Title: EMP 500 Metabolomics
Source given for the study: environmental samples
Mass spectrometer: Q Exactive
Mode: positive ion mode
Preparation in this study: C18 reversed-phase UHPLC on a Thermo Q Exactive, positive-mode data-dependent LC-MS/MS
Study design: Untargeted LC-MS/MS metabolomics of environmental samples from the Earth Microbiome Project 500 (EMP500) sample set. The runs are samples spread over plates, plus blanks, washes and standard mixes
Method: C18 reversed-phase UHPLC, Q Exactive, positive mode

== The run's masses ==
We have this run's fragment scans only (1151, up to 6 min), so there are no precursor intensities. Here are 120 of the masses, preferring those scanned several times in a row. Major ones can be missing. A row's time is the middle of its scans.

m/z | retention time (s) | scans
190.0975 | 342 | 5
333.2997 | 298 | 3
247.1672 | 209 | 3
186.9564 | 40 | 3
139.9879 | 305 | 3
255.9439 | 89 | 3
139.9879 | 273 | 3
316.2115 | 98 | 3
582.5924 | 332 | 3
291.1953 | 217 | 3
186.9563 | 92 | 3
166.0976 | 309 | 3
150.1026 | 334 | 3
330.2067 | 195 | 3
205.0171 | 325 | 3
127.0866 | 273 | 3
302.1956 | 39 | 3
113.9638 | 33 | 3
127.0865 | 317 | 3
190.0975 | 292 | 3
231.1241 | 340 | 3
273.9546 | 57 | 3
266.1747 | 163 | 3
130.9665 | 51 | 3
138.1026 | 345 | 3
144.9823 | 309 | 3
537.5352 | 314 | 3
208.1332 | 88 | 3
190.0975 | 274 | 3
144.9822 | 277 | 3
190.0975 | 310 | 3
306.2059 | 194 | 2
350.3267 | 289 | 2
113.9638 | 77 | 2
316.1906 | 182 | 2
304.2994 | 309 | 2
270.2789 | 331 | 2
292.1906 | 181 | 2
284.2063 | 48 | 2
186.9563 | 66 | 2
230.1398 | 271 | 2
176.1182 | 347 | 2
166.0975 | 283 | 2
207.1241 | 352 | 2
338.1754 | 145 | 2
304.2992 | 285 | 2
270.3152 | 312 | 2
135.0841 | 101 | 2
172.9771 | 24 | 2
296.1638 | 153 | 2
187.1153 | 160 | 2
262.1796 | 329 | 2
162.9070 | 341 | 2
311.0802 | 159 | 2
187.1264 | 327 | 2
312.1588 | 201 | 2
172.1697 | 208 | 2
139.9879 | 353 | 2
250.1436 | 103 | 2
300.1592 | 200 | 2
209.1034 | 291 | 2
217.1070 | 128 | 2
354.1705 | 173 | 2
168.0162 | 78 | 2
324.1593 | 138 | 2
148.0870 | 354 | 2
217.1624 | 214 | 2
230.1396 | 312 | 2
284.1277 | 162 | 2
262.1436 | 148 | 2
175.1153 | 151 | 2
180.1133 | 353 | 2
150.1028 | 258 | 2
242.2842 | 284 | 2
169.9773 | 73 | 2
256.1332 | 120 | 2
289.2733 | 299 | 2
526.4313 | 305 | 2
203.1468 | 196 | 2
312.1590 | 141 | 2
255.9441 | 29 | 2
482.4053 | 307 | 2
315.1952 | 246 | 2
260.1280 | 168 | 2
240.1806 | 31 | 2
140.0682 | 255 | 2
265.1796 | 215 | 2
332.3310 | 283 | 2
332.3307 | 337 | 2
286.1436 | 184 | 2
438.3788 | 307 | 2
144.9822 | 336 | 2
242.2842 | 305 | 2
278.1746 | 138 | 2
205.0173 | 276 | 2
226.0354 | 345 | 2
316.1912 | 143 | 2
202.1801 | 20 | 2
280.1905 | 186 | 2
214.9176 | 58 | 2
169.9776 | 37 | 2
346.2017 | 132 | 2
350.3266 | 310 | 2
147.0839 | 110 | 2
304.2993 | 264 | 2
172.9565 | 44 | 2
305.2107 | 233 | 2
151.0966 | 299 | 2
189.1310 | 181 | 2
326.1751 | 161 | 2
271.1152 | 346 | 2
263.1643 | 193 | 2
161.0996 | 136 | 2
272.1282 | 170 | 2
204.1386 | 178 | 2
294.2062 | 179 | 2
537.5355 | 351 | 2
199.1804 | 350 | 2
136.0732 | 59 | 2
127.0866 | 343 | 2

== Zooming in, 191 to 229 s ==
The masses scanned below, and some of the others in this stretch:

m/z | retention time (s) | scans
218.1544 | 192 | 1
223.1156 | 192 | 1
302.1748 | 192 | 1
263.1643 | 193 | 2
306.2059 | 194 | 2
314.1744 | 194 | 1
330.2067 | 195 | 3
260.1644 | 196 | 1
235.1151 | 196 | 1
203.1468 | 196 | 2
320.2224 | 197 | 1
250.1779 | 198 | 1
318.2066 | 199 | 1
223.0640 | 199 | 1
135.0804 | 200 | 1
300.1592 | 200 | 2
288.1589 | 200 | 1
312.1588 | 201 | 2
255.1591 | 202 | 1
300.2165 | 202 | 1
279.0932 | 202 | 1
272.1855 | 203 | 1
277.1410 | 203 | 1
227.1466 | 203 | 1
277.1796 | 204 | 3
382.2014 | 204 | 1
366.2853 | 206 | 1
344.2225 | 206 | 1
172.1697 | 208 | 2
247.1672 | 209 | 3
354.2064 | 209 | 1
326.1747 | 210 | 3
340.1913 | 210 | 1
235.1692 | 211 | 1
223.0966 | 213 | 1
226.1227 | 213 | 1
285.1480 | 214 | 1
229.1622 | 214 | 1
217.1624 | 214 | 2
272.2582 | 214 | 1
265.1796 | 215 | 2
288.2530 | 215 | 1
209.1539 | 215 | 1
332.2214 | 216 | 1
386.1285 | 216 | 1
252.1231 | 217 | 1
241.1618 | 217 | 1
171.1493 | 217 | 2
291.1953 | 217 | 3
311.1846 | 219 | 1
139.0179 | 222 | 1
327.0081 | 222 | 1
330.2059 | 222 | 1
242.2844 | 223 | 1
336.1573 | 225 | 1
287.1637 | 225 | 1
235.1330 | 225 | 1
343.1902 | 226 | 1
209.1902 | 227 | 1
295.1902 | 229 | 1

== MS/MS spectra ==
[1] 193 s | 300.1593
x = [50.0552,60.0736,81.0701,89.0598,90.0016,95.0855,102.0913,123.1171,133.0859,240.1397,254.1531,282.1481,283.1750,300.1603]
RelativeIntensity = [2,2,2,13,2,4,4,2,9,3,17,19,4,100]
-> The ion is C18H22NO3+.
Assigned peaks: 81.0701: C6H9+; 95.0855: C7H11+; 102.0913: C5H12NO+; 123.1171: C9H15+; 240.1397: C16H18NO+ (C2H4O2 lost); 254.1531: C17H20NO+ (CH2O2 lost); 282.1481: C18H20NO2+ (H2O lost); 300.1603: C18H22NO3+ (precursor)

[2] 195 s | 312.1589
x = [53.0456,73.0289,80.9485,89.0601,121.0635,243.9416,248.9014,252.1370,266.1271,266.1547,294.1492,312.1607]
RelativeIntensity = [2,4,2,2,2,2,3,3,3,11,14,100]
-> The ion is C19H22NO3+.
Assigned peaks: 73.0289: C3H5O2+; 266.1547: C18H20NO+ (CH2O2 lost); 294.1492: C19H20NO2+ (H2O lost); 312.1607: C19H22NO3+ (precursor)

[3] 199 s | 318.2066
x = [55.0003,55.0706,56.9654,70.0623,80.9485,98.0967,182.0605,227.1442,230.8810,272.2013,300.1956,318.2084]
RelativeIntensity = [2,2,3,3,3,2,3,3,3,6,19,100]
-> The ion is C19H28NO3+.
Assigned peaks: 98.0967: C6H12N+; 227.1442: C16H19O+ (C3H9NO2 lost); 272.2013: C18H26NO+ (CH2O2 lost); 300.1956: C19H26NO2+ (H2O lost); 318.2084: C19H28NO3+ (precursor)

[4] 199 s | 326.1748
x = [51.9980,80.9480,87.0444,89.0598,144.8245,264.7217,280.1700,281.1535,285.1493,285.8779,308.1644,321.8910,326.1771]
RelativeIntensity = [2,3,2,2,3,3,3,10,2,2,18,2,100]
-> The ion is C20H24NO3+.
Assigned peaks: 87.0444: C4H7O2+; 280.1700: C19H22NO+ (CH2O2 lost); 281.1535: C19H21O2+ (CH3NO lost); 285.1493: C18H21O3+ (C2H3N lost); 308.1644: C20H22NO2+ (H2O lost); 326.1771: C20H24NO3+ (precursor)
Chance of each structure for C20H23NO3 [M+H]+: C=C1CC23CC4C5C6(C)CC(=O)CC57C(C2C(O)C1C(=O)C37)N4C6 0.38; C=C1CC23CC4(O)C5C6(C)CC(=O)CC57C(C2C(=O)C1CC37)N4C6 0.05; C=C1CC23CC4C5C6(C)CC(=O)CC57C(C2C(=O)C1C(O)C37)N4C6 (in silico) 0.04; none of these 0.53

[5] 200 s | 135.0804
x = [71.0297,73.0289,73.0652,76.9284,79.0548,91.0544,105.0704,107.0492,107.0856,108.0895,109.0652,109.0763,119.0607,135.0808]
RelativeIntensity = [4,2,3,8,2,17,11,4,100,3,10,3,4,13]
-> Ion C9H11O+, likely [M+H]+ of C9H10O; structure open. Likely class: Benzene and substituted derivatives.
Assigned peaks: 91.0544: C7H7+ (C2H4O lost); 105.0704: C8H9+ (CH2O lost); 107.0856: C8H11+ (CO lost); 109.0652: C7H9O+ (C2H2 lost); 135.0808: C9H11O+ (precursor)
Chance of each structure for C9H10O [M+H]+: 3,4-Dimethylbenzaldehyde, Cc1ccc(C=O)cc1C 0.15; 2,4-Dimethylbenzaldehyde, Cc1ccc(C=O)c(C)c1 0.07; 3,5-Dimethylbenzaldehyde, Cc1cc(C)cc(C=O)c1 0.04; none of these 0.74

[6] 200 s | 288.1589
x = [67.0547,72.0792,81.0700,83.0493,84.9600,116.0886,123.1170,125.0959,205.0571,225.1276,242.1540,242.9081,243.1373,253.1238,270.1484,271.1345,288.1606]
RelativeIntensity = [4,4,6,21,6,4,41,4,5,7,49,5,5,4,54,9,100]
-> The ion is C17H22NO3+.
Assigned peaks: 67.0547: C5H7+; 81.0700: C6H9+; 83.0493: C5H7O+; 123.1170: C9H15+; 125.0959: C8H13O+; 225.1276: C16H17O+ (CH5NO2 lost); 242.1540: C16H20NO+ (CH2O2 lost); 243.1373: C16H19O2+ (CH3NO lost); 253.1238: C17H17O2+ (H2O + NH3 lost); 270.1484: C17H20NO2+ (H2O lost); 271.1345: C17H19O3+ (NH3 lost); 288.1606: C17H22NO3+ (precursor)

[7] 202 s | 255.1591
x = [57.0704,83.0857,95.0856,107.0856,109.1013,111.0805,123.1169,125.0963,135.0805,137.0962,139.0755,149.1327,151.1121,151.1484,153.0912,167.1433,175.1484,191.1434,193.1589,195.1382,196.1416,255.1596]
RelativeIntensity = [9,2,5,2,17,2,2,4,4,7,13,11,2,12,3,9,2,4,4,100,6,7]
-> The ion is C14H23O4+.
Assigned peaks: 57.0704: C4H9+; 95.0856: C7H11+; 109.1013: C8H13+; 125.0963: C8H13O+; 137.0962: C9H13O+; 139.0755: C8H11O2+; 149.1327: C11H17+; 151.1484: C11H19+; 167.1433: C11H19O+ (C3H4O3 lost); 195.1382: C12H19O2+ (C2H4O2 lost); 255.1596: C14H23O4+ (precursor)

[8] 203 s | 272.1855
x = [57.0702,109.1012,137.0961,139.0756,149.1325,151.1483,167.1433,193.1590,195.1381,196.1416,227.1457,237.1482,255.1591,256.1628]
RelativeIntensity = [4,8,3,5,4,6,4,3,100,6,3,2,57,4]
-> The ion is C14H26NO4+.
Assigned peaks: 57.0702: C4H9+; 109.1012: C8H13+; 139.0756: C8H11O2+; 149.1325: C11H17+; 151.1483: C11H19+; 195.1381: C12H19O2+ (C2H7NO2 lost); 255.1591: C14H23O4+ (NH3 lost)

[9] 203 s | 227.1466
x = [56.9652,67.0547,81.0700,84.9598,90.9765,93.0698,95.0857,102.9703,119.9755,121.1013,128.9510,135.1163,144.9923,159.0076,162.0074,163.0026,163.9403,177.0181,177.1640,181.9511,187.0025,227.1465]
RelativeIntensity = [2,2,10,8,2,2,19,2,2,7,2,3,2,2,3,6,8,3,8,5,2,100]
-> Tentative composition C13H23OS+.
Assigned peaks: 67.0547: C5H7+; 81.0700: C6H9+; 93.0698: C7H9+; 95.0857: C7H11+; 121.1013: C9H13+; 135.1163: C10H15+ (C3H8OS lost); 177.1640: C13H21+ (H2OS lost); 227.1465: C13H23OS+ (precursor)
Chance of each structure for C13H22OS [M+H]+: 4-sulfanyl-4-(2,6,6-trimethylcyclohexen-1-yl)butan-2-one, CC(=O)CC(S)C1=C(C)CCCC1(C)C 0.09; C=C1CCCC(C)(C)C1C(S)CC(C)=O 0.03; CC(=O)SCCC1CCC2CC1C2(C)C 0.03; none of these 0.85

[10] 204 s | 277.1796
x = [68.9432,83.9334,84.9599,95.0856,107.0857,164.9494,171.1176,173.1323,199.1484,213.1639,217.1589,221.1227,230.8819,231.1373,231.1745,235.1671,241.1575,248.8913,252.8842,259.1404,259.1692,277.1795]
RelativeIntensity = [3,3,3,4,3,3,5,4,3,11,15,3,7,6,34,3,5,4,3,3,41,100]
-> The ion is C17H25O3+.
Assigned peaks: 95.0856: C7H11+; 107.0857: C8H11+; 171.1176: C13H15+; 173.1323: C13H17+; 199.1484: C15H19+ (C2H6O3 lost); 213.1639: C16H21+ (CH2O2 + H2O lost); 217.1589: C15H21O+ (C2H4O2 lost); 231.1373: C15H19O2+ (C2H6O lost); 231.1745: C16H23O+ (CH2O2 lost); 241.1575: C17H21O+ (2 H2O lost); 259.1692: C17H23O2+ (H2O lost); 277.1795: C17H25O3+ (precursor)

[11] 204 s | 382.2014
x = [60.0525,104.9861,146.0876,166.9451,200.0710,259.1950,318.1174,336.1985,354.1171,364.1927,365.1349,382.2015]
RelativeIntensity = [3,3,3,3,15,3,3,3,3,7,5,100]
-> Tentative composition C23H28NO4+.

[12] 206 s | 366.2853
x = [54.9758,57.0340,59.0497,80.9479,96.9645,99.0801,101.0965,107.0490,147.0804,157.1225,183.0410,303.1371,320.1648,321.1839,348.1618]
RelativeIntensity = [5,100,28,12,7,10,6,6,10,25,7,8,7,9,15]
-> Ion C18H40NO6+, likely [M+NH4]+ of C18H36O6; structure open.
Assigned peaks: 57.0340: C3H5O+; 59.0497: C3H7O+; 99.0801: C6H11O+; 101.0965: C6H13O+; 107.0490: C7H7O+; 147.0804: C10H11O+; 157.1225: C9H17O2+
Chance of each structure for C18H36O6 [M+NH4]+: C=CCOCC(C)OCC(C)OCC(C)OCC(C)OCC(C)O 0.38; C=CCOC(C)COC(C)COC(C)COC(C)COC(C)CO 0.17; CC1COC(C)COC(C)COC(C)COC(C)COC(C)CO1 0.16; none of these 0.29

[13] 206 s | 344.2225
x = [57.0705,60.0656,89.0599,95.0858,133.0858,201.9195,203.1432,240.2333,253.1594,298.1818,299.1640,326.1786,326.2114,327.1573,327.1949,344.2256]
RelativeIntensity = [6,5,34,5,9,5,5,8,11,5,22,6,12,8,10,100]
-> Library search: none. No confident formula. Precursor loses H2O to 326.2114, C2H7N to 299.1640, C2H6O to 298.1818, C3H9NO2 to 253.1594. Small ions: 95.0858 C7H11+, 89.0599 C4H9O2+, 57.0705 C4H9+. Often a marker: 89.0599 (polyethylene glycol unit); isomers are possible.

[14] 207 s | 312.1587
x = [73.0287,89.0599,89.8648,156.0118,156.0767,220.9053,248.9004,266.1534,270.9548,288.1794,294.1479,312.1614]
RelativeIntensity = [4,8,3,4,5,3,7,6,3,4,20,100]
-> The ion is C19H22NO3+. This scan alone may not settle the call.
Assigned peaks: 73.0287: C3H5O2+; 266.1534: C18H20NO+ (CH2O2 lost); 294.1479: C19H20NO2+ (H2O lost); 312.1614: C19H22NO3+ (precursor)

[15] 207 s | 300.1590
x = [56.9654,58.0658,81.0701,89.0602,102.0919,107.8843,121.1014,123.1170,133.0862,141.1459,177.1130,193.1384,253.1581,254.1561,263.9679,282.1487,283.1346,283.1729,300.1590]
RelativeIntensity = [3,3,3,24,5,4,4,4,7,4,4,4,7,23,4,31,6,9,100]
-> The ion is C18H22NO3+.
Assigned peaks: 58.0658: C3H8N+; 81.0701: C6H9+; 102.0919: C5H12NO+; 121.1014: C9H13+; 123.1170: C9H15+; 282.1487: C18H20NO2+ (H2O lost); 283.1346: C18H19O3+ (NH3 lost); 300.1590: C18H22NO3+ (precursor)

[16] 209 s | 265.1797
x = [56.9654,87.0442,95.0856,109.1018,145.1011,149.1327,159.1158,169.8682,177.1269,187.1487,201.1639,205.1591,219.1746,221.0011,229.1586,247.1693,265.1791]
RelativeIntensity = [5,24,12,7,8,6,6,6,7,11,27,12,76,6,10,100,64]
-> The ion is C16H25O3+.
Assigned peaks: 87.0442: C4H7O2+; 95.0856: C7H11+; 109.1018: C8H13+; 145.1011: C11H13+; 149.1327: C11H17+; 177.1269: C12H17O+ (C4H8O2 lost); 187.1487: C14H19+ (C2H6O3 lost); 201.1639: C15H21+ (CH2O2 + H2O lost); 205.1591: C14H21O+ (C2H4O2 lost); 219.1746: C15H23O+ (CH2O2 lost); 229.1586: C16H21O+ (2 H2O lost); 247.1693: C16H23O2+ (H2O lost); 265.1791: C16H25O3+ (precursor)

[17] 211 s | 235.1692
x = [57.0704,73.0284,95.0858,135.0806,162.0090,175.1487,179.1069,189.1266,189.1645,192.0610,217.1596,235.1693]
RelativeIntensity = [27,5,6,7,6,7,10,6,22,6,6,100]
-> The ion is C15H23O2+.
Assigned peaks: 57.0704: C4H9+; 73.0284: C3H5O2+; 95.0858: C7H11+; 135.0806: C9H11O+; 175.1487: C13H19+ (C2H4O2 lost); 179.1069: C11H15O2+ (C4H8 lost); 189.1266: C13H17O+ (C2H6O lost); 189.1645: C14H21+ (CH2O2 lost); 217.1596: C15H21O+ (H2O lost); 235.1693: C15H23O2+ (precursor)

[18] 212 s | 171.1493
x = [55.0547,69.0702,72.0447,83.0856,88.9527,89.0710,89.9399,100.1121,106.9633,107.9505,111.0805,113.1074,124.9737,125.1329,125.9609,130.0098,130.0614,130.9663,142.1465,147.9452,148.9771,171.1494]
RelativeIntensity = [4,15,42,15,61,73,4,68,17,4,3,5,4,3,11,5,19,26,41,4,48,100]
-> Ion C9H19N2O+, likely [M+H]+ of C9H18N2O; structure open.
Assigned peaks: 55.0547: C4H7+; 69.0702: C5H9+; 72.0447: C3H6NO+ (C6H13N lost); 83.0856: C6H11+ (C3H8N2O lost); 89.0710: C3H9N2O+ (C6H10 lost); 100.1121: C6H14N+ (C3H5NO lost); 111.0805: C7H11O+ (C2H8N2 lost); 113.1074: C6H13N2+ (C3H6O lost); 171.1494: C9H19N2O+ (precursor)
Chance of each structure for C9H18N2O [M+H]+: 3-Cyclohexyl-1,1-dimethylurea, CN(C)C(=O)NC1CCCCC1 0.33; 1-Cyclohexyl-3-ethylurea, CCNC(=O)NC1CCCCC1 0.04; none of these 0.63

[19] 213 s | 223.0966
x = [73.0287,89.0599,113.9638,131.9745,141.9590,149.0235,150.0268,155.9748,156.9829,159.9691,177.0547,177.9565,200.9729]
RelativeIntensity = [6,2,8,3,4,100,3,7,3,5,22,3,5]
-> C12H14O4, seen as [M+H]+; assigned to Diethyl phthalate, CCOC(=O)c1ccccc1C(=O)OCC.
Assigned peaks: 73.0287: C3H5O2+; 149.0235: C8H5O3+ (C4H10O lost); 177.0547: C10H9O3+ (C2H6O lost)
Chance of each structure for C12H14O4 [M+H]+: Diethyl phthalate, CCOC(=O)c1ccccc1C(=O)OCC 0.91; none of these 0.09

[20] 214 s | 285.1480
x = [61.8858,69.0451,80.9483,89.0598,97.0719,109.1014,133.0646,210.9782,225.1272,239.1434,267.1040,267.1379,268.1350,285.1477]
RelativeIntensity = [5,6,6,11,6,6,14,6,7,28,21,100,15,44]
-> The ion is C18H21O3+.
Assigned peaks: 109.1014: C8H13+; 133.0646: C9H9O+; 225.1272: C16H17O+ (C2H4O2 lost); 239.1434: C17H19O+ (CH2O2 lost); 267.1379: C18H19O2+ (H2O lost); 285.1477: C18H21O3+ (precursor)
Chance of each structure for C18H20O3 [M+H]+: CC12C=CC3=C4CCC(=O)C=C4CCC3C1CC(O)C2=O 0.30; none of these 0.70

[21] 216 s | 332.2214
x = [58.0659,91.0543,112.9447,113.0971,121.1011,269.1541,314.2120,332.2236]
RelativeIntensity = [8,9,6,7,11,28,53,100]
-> The ion is C20H30NO3+.
Assigned peaks: 58.0659: C3H8N+; 91.0543: C7H7+; 113.0971: C7H13O+; 121.1011: C9H13+; 269.1541: C18H21O2+; 314.2120: C20H28NO2+ (H2O lost); 332.2236: C20H30NO3+ (precursor)

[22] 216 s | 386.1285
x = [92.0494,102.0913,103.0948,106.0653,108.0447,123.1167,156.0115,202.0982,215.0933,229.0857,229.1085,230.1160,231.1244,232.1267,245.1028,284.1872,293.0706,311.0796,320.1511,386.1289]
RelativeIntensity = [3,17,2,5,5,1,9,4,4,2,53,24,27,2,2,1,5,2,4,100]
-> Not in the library, but it fragments like Sulfapyrazole (Cc1cc(NS(=O)(=O)c2ccc(N)cc2)n(-c2ccccc2)n1) offset by +57.0215 = +C2H3NO. Formula C18H19N5O3S, [M+H]+. The scaffold is a hypothesis.
Assigned peaks: 92.0494: C6H6N+; 106.0653: C7H8N+; 108.0447: C6H6NO+; 156.0115: C6H6NO2S+; 202.0982: C11H12N3O+; 215.0933: C11H11N4O+; 229.1085: C12H13N4O+; 230.1160: C12H14N4O+•; 231.1244: C12H15N4O+; 293.0706: C12H13N4O3S+ (C6H7N lost); 386.1289: C18H20N5O3S+ (precursor)

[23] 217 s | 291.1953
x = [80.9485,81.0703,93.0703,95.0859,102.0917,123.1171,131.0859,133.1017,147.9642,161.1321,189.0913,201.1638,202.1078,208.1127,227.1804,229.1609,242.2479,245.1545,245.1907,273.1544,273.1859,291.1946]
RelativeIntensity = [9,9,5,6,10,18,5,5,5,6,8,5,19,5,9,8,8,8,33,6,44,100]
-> The ion is C18H27O3+.
Assigned peaks: 81.0703: C6H9+; 93.0703: C7H9+; 95.0859: C7H11+; 123.1171: C9H15+; 131.0859: C10H11+; 133.1017: C10H13+; 161.1321: C12H17+; 189.0913: C12H13O2+; 201.1638: C15H21+ (C3H6O3 lost); 227.1804: C17H23+ (CH2O2 + H2O lost); 245.1545: C16H21O2+ (C2H6O lost); 245.1907: C17H25O+ (CH2O2 lost); 273.1859: C18H25O2+ (H2O lost); 291.1946: C18H27O3+ (precursor)

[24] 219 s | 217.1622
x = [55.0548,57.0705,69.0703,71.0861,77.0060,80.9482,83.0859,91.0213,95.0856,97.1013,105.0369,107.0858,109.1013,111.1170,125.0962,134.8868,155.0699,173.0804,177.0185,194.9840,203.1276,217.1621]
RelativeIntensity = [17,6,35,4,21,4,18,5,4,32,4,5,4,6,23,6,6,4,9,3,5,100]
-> Ion C12H25OS+, likely [M+H]+ of C12H24OS; structure open.
Assigned peaks: 55.0548: C4H7+; 57.0705: C4H9+; 69.0703: C5H9+; 71.0861: C5H11+; 77.0060: C2H5OS+; 83.0859: C6H11+; 91.0213: C3H7OS+; 95.0856: C7H11+; 97.1013: C7H13+; 105.0369: C4H9OS+; 107.0858: C8H11+; 109.1013: C8H13+; 111.1170: C8H15+; 125.0962: C8H13O+; 217.1621: C12H25OS+ (precursor)
Chance of each structure for C12H24OS [M+H]+: CCCCCCCCCCCC=S=O (in silico) 0.10; none of these 0.90

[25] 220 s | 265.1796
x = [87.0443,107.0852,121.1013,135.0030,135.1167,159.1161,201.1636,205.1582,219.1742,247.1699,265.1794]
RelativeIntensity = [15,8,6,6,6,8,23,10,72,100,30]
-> Ion C16H25O3+, likely [M+H]+ of C16H24O3; structure open.
Assigned peaks: 87.0443: C4H7O2+; 107.0852: C8H11+; 121.1013: C9H13+; 135.1167: C10H15+; 159.1161: C12H15+; 201.1636: C15H21+ (CH2O2 + H2O lost); 205.1582: C14H21O+ (C2H4O2 lost); 219.1742: C15H23O+ (CH2O2 lost); 247.1699: C16H23O2+ (H2O lost); 265.1794: C16H25O3+ (precursor)

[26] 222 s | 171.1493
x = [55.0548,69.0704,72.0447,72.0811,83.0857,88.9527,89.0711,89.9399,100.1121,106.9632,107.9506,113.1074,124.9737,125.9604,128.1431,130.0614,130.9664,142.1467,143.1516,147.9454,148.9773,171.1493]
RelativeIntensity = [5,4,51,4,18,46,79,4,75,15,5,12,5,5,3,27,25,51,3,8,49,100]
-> Ion C9H19N2O+, likely [M+H]+ of C9H18N2O; structure open.
Assigned peaks: 55.0548: C4H7+; 69.0704: C5H9+; 72.0447: C3H6NO+ (C6H13N lost); 72.0811: C4H10N+ (C5H9NO lost); 83.0857: C6H11+ (C3H8N2O lost); 89.0711: C3H9N2O+ (C6H10 lost); 100.1121: C6H14N+ (C3H5NO lost); 113.1074: C6H13N2+ (C3H6O lost); 171.1493: C9H19N2O+ (precursor)
Chance of each structure for C9H18N2O [M+H]+: 3-Cyclohexyl-1,1-dimethylurea, CN(C)C(=O)NC1CCCCC1 0.33; 1-Cyclohexyl-3-ethylurea, CCNC(=O)NC1CCCCC1 0.04; none of these 0.63

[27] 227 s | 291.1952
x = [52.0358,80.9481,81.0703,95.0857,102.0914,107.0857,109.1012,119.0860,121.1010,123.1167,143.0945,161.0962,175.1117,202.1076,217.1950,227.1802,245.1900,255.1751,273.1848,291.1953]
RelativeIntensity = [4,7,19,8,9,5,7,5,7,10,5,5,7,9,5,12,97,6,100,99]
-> Ion C18H27O3+, likely [M+H]+ of C18H26O3; structure open.
Assigned peaks: 81.0703: C6H9+; 95.0857: C7H11+; 107.0857: C8H11+; 109.1012: C8H13+; 119.0860: C9H11+; 121.1010: C9H13+; 123.1167: C9H15+; 161.0962: C11H13O+; 175.1117: C12H15O+; 217.1950: C16H25+ (C2H2O3 lost); 227.1802: C17H23+ (CH2O2 + H2O lost); 245.1900: C17H25O+ (CH2O2 lost); 255.1751: C18H23O+ (2 H2O lost); 273.1848: C18H25O2+ (H2O lost); 291.1953: C18H27O3+ (precursor)
Chance of each structure for C18H26O3 [M+H]+: CC1(C)C(=O)CCC2(C)C3=CCCCC3(C(=O)O)CCC12 0.06; CC(=O)C1CC2C(=CCC3C(C)(C)CCCC23C)C(=O)O1 0.04; CC1(C)CCCC2(C)C3=CC(=O)CCC3(C=O)C(O)CC12 0.03; none of these 0.87

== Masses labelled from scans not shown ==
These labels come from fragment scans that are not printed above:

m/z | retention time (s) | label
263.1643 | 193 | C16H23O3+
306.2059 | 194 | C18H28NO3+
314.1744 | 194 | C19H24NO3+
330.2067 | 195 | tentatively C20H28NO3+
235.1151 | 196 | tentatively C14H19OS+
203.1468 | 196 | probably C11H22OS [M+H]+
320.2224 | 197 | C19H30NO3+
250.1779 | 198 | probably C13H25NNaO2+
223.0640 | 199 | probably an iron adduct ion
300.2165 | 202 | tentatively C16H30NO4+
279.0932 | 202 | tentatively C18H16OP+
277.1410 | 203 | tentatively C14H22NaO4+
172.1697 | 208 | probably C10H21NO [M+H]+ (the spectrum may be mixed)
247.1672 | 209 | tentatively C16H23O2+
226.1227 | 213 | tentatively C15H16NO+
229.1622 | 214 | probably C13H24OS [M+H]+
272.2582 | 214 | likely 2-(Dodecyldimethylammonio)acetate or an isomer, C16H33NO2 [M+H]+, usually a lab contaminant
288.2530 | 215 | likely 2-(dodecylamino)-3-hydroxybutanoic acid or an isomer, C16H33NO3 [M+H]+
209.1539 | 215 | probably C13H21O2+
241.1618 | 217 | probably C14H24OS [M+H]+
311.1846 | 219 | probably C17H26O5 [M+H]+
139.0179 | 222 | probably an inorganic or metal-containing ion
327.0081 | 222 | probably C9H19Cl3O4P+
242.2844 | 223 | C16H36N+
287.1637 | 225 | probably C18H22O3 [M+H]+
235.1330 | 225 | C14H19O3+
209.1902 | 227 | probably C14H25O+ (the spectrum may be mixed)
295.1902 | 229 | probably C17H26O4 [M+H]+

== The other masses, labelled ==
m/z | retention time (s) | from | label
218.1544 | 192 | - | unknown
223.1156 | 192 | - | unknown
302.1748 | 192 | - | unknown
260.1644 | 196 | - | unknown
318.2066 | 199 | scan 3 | C19H28NO3+
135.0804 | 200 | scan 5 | probably C9H10O [M+H]+
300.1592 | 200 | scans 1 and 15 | C18H22NO3+
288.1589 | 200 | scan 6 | C17H22NO3+
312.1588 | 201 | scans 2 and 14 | C19H22NO3+
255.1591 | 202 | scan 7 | C14H23O4+
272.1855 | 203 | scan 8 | C14H26NO4+
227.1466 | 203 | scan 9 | tentatively C13H23OS+
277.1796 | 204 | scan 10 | C17H25O3+
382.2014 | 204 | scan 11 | tentatively C23H28NO4+
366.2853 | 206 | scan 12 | probably C18H36O6 [M+NH4]+
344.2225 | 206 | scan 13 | unknown
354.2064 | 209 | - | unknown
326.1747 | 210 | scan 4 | C20H24NO3+
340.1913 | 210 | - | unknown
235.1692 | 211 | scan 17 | C15H23O2+
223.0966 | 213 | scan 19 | Diethyl phthalate, C12H14O4 [M+H]+, usually a lab contaminant
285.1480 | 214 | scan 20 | C18H21O3+
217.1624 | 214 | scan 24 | probably C12H24OS [M+H]+
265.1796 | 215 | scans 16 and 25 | probably C16H24O3 [M+H]+
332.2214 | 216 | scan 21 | C20H30NO3+
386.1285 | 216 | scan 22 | probably C18H19N5O3S [M+H]+
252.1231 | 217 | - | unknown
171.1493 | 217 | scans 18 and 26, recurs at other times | probably C9H18N2O [M+H]+ (perhaps background, or a peak's tail)
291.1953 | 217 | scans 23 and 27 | probably C18H26O3 [M+H]+
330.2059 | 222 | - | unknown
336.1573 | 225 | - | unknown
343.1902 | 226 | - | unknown